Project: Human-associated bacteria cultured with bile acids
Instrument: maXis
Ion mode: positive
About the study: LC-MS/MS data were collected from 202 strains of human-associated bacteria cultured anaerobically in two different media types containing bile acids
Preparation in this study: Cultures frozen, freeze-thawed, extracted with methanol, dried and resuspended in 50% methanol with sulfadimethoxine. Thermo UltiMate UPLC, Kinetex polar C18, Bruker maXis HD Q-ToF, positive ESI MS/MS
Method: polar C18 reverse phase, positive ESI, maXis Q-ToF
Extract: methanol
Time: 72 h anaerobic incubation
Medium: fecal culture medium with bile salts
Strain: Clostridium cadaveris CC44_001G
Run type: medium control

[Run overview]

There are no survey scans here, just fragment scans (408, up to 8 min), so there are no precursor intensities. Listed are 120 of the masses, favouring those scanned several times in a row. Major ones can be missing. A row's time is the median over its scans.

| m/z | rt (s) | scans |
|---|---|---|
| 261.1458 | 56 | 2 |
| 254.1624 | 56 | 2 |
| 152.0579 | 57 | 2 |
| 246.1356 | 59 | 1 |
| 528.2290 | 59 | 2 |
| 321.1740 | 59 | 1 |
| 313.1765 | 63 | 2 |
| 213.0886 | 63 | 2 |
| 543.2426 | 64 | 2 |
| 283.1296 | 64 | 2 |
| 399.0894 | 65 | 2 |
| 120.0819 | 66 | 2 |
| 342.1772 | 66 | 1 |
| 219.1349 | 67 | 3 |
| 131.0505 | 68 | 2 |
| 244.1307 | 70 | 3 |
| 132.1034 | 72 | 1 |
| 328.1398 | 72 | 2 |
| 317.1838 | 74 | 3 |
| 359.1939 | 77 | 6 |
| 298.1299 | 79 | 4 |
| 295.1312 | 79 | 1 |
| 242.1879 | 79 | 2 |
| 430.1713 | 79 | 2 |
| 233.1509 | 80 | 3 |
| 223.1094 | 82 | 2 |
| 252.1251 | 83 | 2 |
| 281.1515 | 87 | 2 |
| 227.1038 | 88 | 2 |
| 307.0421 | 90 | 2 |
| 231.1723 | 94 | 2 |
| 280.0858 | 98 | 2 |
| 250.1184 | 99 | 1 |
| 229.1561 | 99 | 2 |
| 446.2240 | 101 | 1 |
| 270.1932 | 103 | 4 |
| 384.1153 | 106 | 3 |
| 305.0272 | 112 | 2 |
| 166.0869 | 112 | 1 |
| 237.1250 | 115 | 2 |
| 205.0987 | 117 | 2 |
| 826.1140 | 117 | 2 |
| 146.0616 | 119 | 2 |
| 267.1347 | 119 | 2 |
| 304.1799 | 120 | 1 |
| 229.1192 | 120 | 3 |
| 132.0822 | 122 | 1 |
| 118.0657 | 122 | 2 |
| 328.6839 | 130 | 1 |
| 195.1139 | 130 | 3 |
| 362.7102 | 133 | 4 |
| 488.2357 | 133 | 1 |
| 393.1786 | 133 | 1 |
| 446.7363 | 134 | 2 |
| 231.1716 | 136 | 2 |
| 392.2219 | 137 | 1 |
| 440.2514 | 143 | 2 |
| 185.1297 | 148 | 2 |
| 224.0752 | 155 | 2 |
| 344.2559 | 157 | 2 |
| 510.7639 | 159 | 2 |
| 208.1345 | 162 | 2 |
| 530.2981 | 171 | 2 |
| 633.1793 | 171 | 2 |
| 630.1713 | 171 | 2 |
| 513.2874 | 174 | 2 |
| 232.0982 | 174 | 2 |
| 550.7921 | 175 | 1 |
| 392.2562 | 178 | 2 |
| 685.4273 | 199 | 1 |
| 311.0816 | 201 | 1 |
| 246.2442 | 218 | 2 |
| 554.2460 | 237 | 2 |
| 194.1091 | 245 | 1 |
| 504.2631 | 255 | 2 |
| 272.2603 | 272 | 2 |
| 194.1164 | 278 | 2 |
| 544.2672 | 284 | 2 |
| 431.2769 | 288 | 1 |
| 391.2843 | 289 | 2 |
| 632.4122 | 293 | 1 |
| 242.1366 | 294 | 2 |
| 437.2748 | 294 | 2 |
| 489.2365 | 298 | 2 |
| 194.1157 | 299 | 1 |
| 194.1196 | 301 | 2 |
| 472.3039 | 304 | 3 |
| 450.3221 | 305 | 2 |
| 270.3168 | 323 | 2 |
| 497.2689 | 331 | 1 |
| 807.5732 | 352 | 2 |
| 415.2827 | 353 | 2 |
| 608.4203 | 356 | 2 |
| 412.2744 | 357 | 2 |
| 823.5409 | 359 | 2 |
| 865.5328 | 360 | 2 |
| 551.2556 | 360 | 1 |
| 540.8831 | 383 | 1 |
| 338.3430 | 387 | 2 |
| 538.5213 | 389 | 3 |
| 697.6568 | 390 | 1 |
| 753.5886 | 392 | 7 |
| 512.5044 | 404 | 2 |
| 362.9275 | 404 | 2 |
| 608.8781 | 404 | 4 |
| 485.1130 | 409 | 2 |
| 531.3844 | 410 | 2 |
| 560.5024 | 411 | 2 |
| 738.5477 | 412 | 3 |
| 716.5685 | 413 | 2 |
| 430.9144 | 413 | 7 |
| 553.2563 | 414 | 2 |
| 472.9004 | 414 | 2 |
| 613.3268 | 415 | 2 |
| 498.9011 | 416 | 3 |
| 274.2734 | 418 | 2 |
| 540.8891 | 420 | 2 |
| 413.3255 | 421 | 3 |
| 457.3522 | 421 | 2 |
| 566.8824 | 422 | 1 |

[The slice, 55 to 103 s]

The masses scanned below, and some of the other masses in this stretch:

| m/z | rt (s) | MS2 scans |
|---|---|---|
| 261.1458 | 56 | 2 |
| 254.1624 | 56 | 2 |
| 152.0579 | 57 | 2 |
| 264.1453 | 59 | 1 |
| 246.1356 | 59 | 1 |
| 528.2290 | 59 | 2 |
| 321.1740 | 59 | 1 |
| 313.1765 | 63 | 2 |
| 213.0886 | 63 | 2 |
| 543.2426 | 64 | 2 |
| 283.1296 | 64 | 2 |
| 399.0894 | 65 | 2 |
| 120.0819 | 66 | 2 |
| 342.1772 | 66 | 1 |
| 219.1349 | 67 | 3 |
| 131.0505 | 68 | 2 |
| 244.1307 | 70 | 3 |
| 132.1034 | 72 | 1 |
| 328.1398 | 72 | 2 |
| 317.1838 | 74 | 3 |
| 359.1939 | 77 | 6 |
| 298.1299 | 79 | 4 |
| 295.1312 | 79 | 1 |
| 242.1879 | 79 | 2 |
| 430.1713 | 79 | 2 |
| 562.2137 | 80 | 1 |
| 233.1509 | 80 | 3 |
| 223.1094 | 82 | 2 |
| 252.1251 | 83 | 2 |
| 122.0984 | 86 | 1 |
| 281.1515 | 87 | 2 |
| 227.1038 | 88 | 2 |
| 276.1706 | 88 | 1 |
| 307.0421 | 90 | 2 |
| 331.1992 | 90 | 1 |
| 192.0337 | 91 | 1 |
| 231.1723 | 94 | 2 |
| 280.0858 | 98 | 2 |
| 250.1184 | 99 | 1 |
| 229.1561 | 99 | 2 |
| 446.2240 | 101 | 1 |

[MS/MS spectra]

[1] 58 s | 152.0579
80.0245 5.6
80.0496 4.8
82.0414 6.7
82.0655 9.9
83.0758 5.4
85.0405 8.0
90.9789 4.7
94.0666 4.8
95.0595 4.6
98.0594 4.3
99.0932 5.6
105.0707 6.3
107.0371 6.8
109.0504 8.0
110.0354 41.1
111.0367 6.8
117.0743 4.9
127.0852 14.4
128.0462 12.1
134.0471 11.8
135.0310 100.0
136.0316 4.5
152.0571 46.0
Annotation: Ion formula C5H6N5O+; adduct and structure open. Likely class: Imidazopyrimidines.
Fragment ions: m/z 80.0245 C3H2N3+ (C2H4N2O lost); m/z 85.0405 C3H5N2O+ (C2HN3 lost); m/z 109.0504 C4H5N4+ (HNCO lost); m/z 110.0354 C4H4N3O+ (CH2N2 lost); m/z 134.0471 C5H4N5+ (H2O lost); m/z 135.0310 C5H3N4O+ (NH3 lost); m/z 152.0571 precursor

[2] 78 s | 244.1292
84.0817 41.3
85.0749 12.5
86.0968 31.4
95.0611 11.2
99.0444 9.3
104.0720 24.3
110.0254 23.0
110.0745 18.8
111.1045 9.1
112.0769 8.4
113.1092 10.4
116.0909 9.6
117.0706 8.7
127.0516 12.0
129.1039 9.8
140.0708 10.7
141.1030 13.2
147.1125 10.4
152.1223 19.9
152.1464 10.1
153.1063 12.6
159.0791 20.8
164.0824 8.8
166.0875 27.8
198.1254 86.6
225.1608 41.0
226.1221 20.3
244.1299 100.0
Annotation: Ion formula probably C10H18N3O4+. A better scan would help confirm this.

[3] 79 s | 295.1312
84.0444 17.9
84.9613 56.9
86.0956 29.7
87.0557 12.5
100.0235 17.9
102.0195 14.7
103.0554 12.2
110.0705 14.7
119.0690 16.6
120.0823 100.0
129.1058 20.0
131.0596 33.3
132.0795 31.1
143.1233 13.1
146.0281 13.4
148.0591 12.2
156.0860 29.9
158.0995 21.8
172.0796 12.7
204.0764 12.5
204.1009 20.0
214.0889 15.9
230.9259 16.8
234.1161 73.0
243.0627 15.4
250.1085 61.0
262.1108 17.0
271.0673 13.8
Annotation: Precursor loses CH3NO to 250.1085. Low-mass fragments fit 131.0596 C8H7N2+, 110.0705 C5H8N3+, 102.0195 C3H4NO3+, 87.0557 C3H7N2O+, 86.0956 C5H12N+, 84.0444 C4H6NO+. Commonly read as 86.0956 (leucine or isoleucine immonium), 84.0444 (glutamate or glutamine fragment), though other structures fit.

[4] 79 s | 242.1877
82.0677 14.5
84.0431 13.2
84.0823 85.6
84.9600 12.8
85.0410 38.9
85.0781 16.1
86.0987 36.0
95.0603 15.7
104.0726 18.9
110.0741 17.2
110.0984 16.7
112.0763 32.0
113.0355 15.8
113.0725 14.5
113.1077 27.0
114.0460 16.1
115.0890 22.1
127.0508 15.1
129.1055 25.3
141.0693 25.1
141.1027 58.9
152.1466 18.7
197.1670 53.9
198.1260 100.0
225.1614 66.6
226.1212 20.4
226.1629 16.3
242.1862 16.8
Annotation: Ion formula probably C12H24N3O2+. A better scan would help confirm this. Much of the strong signal is not assigned to this ion.

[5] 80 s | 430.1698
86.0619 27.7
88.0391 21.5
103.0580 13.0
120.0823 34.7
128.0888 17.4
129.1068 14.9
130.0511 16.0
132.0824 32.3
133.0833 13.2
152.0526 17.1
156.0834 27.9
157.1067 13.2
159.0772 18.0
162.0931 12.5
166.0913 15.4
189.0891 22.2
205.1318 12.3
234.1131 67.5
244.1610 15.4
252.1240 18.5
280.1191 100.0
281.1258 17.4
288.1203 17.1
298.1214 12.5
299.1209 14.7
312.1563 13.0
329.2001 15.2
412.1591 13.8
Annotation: Ion formula C19H28NO10+; adduct and structure open. A better scan would help confirm this.

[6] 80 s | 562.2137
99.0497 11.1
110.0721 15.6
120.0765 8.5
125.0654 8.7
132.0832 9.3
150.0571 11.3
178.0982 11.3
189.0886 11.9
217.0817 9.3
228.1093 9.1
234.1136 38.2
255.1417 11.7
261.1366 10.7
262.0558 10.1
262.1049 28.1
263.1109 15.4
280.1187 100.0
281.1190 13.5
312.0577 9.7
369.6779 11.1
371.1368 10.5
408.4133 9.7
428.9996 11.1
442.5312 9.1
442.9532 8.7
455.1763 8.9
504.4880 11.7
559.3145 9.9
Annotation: Ion formula probably C24H36NO14+. A better scan would help confirm this.
Fragment ions: m/z 178.0982 C11H14O2+•; m/z 234.1136 C13H16NO3+; m/z 261.1366 C15H19NO3+•; m/z 262.0558 C9H12NO8+; m/z 263.1109 C11H19O7+; m/z 280.1187 C14H18NO5+; m/z 312.0577 C9H14NO11+; m/z 455.1763 C18H31O13+ (C6H5NO lost)

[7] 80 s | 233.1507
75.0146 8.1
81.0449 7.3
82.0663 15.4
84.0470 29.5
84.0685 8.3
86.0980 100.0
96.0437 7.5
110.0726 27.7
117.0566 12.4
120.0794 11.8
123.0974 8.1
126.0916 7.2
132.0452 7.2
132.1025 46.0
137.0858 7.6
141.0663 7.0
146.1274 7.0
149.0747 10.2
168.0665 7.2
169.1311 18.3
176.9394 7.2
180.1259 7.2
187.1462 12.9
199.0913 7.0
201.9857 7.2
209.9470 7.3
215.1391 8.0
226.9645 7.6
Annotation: C10H21N2O4+; most likely C10H20N2O4 as [M+H]+. No structure assigned.

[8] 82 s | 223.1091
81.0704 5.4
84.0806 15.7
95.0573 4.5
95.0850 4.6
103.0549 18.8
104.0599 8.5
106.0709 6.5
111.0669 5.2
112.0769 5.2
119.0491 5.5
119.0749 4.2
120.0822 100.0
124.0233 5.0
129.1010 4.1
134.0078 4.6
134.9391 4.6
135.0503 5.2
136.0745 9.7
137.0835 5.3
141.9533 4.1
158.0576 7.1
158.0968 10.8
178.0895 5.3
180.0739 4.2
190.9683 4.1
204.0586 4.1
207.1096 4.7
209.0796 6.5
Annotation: Ion formula C11H15N2O3+; adduct and structure open. A better scan would help confirm this.

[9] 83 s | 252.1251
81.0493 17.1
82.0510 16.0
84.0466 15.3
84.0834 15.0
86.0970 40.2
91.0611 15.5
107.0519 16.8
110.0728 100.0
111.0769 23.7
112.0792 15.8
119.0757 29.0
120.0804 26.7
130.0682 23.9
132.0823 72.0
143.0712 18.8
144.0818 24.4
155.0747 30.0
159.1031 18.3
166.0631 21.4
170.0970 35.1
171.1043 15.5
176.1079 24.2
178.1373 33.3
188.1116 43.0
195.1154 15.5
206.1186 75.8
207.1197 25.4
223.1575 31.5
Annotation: Precursor loses CH2O2 to 206.1186. Low-mass fragments fit 120.0804 C8H10N+, 86.0970 C5H12N+. Commonly read as 120.0804 (phenylalanine immonium), 86.0970 (leucine or isoleucine immonium), though other structures fit.

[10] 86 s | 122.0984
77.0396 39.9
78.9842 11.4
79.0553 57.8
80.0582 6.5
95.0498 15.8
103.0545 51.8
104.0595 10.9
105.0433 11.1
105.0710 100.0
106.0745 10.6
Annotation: Precursor loses NH3 to 105.0710, C2H7N to 77.0396.

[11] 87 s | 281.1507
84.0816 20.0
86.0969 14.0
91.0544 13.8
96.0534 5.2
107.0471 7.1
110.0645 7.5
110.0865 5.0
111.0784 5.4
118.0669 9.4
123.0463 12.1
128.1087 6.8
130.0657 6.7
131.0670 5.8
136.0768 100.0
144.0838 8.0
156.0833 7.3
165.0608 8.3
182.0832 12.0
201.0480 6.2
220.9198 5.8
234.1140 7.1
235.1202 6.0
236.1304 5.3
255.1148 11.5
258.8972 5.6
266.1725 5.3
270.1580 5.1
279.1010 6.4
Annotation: C14H21N2O4+; most likely C14H20N2O4 as [M+H]+. No structure assigned.

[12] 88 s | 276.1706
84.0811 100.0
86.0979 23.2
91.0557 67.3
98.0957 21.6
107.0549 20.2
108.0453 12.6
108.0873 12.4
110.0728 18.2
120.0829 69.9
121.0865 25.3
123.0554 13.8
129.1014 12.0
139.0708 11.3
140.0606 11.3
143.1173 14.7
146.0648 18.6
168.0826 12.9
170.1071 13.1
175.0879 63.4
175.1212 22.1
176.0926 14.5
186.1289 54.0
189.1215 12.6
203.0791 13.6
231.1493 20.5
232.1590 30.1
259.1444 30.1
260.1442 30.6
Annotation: C15H22N3O2+; most likely C15H21N3O2 as [M+H]+. No structure assigned.

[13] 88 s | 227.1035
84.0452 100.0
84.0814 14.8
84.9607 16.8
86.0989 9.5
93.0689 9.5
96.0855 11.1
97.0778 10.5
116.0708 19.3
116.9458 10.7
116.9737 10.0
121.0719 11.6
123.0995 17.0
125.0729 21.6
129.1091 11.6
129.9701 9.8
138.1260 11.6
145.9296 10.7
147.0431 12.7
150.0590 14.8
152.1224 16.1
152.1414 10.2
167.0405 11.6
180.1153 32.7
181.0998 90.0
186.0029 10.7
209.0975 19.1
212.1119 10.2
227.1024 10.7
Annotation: Ion formula probably C10H15N2O4+.

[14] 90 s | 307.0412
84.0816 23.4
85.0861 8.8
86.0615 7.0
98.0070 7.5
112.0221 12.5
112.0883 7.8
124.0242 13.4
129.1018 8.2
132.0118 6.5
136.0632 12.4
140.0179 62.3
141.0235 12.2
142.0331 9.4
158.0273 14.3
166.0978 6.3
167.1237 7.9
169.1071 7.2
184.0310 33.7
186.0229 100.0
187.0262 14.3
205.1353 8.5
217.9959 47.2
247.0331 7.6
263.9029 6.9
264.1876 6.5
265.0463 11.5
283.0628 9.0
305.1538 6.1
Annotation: Ion formula probably C10H15N2O5S2+. A better scan would help confirm this.
Fragment ions: m/z 84.0816 C5H10N+; m/z 112.0221 C5H6NS+ (C5H9NO5S lost); m/z 129.1018 C6H13N2O+ (C4H2O4S2 lost); m/z 132.0118 C4H6NO2S+ (C6H9NO3S lost); m/z 136.0632 C7H8N2O+•; m/z 158.0273 C6H8NO2S+ (C4H7NO3S lost); m/z 184.0310 C7H8N2O2S+•; m/z 186.0229 C7H8NO3S+ (C3H7NO2S lost); m/z 217.9959 C10H6N2S2+•

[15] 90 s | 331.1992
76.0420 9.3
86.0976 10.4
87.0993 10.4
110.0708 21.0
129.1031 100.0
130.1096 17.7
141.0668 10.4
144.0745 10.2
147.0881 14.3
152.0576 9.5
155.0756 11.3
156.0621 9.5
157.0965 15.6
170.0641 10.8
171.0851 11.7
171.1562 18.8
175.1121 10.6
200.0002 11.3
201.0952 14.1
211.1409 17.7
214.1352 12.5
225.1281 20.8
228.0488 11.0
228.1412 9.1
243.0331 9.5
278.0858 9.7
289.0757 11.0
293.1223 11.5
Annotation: Ion formula probably C14H27N4O5+. A better scan would help confirm this.
Fragment ions: m/z 110.0708 C5H8N3+; m/z 129.1031 C6H13N2O+; m/z 147.0881 C4H11N4O2+ (C10H16O3 lost); m/z 157.0965 C7H13N2O2+ (C7H14N2O3 lost); m/z 175.1121 C12H15O+; m/z 211.1409 C6H19N4O4+ (C8H8O lost)

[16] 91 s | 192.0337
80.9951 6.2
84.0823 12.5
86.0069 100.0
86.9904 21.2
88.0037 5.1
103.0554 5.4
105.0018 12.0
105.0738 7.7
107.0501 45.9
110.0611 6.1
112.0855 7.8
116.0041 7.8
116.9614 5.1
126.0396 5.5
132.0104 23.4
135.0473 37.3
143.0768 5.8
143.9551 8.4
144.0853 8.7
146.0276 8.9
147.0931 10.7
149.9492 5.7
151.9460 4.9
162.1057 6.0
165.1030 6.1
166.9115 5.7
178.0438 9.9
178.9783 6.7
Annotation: Ion formula probably C6H10NO4S+. A better scan would help confirm this.

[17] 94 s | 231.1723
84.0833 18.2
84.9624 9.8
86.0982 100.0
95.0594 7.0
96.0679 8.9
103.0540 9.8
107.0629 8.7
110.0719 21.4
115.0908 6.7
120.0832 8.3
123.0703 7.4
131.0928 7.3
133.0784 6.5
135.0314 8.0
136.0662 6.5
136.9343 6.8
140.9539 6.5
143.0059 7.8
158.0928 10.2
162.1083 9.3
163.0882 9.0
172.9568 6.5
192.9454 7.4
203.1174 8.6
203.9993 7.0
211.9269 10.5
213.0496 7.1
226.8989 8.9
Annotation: Low-mass fragments fit 103.0540 C8H7+.

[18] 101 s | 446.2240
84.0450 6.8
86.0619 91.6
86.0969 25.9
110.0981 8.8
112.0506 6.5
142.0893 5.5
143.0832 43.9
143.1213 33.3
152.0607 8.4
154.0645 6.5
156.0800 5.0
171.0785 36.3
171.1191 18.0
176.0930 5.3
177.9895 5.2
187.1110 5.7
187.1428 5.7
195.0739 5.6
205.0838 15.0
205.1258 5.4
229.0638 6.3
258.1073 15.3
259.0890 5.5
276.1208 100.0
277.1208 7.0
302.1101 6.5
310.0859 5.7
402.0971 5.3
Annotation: C18H32N5O8+; most likely C18H31N5O8 as [M+H]+. No structure assigned.
Possible structures for C18H31N5O8 [M+H]+ (probability): CC(C)CC(NC(=O)CN)C(=O)N1CC(O)CC1C(=O)NCC(=O)NC(CO)C(=O)O (in silico): 0.07; CCC(C)C(NC(=O)CN)C(=O)N1CC(O)CC1C(=O)NCC(=O)NC(CO)C(=O)O (in silico): 0.04; something else: 0.89
Fragment ions: m/z 84.0450 C4H6NO+; m/z 86.0969 C5H12N+; m/z 112.0506 C4H6N3O+; m/z 154.0645 C11H8N+; m/z 156.0800 C11H10N+; m/z 171.0785 C10H9N3+•; m/z 176.0930 C8H10N5+; m/z 187.1110 C13H15O+; m/z 205.0838 C10H11N3O2+•; m/z 258.1073 C10H16N3O5+ (C8H16N2O3 lost); m/z 259.0890 C5H15N4O8+ (C13H17N lost); m/z 302.1101 C10H16N5O6+ (C8H16O2 lost)

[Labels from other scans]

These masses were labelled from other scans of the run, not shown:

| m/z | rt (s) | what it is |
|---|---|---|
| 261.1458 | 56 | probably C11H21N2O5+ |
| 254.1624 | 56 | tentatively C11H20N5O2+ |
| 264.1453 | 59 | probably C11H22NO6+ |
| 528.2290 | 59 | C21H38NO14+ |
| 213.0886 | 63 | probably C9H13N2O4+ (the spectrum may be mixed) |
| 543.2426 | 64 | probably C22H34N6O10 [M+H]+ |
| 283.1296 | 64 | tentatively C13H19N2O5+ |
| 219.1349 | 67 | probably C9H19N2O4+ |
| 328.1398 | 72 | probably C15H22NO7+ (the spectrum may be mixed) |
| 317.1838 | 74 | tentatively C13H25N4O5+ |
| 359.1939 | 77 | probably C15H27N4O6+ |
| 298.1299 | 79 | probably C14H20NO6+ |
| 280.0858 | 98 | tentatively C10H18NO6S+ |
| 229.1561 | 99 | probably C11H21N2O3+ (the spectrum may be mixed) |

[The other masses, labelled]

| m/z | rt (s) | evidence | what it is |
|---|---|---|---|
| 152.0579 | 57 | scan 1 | C5H6N5O+ |
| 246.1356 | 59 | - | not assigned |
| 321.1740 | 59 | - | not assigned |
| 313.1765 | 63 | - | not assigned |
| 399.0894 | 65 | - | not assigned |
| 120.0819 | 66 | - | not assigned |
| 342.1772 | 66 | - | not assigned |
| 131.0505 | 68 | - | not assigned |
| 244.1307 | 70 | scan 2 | tentatively C10H18N3O4+ |
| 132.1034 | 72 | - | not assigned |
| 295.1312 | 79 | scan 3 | not assigned |
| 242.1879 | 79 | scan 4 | tentatively C12H24N3O2+ (the spectrum may be mixed) |
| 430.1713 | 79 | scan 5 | probably C19H28NO10+ |
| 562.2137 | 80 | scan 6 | tentatively C24H36NO14+ |
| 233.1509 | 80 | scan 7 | probably C10H20N2O4 [M+H]+ |
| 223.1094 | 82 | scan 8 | probably C11H15N2O3+ |
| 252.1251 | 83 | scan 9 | not assigned |
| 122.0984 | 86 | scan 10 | not assigned |
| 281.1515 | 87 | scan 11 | probably C14H20N2O4 [M+H]+ |
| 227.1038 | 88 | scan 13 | tentatively C10H15N2O4+ |
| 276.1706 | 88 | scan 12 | probably C15H21N3O2 [M+H]+ |
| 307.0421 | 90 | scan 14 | tentatively C10H15N2O5S2+ |
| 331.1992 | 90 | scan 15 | tentatively C14H27N4O5+ |
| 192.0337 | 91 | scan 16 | tentatively C6H10NO4S+ |
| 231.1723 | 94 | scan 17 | not assigned |
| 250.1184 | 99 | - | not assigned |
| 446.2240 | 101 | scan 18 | probably C18H31N5O8 [M+H]+ |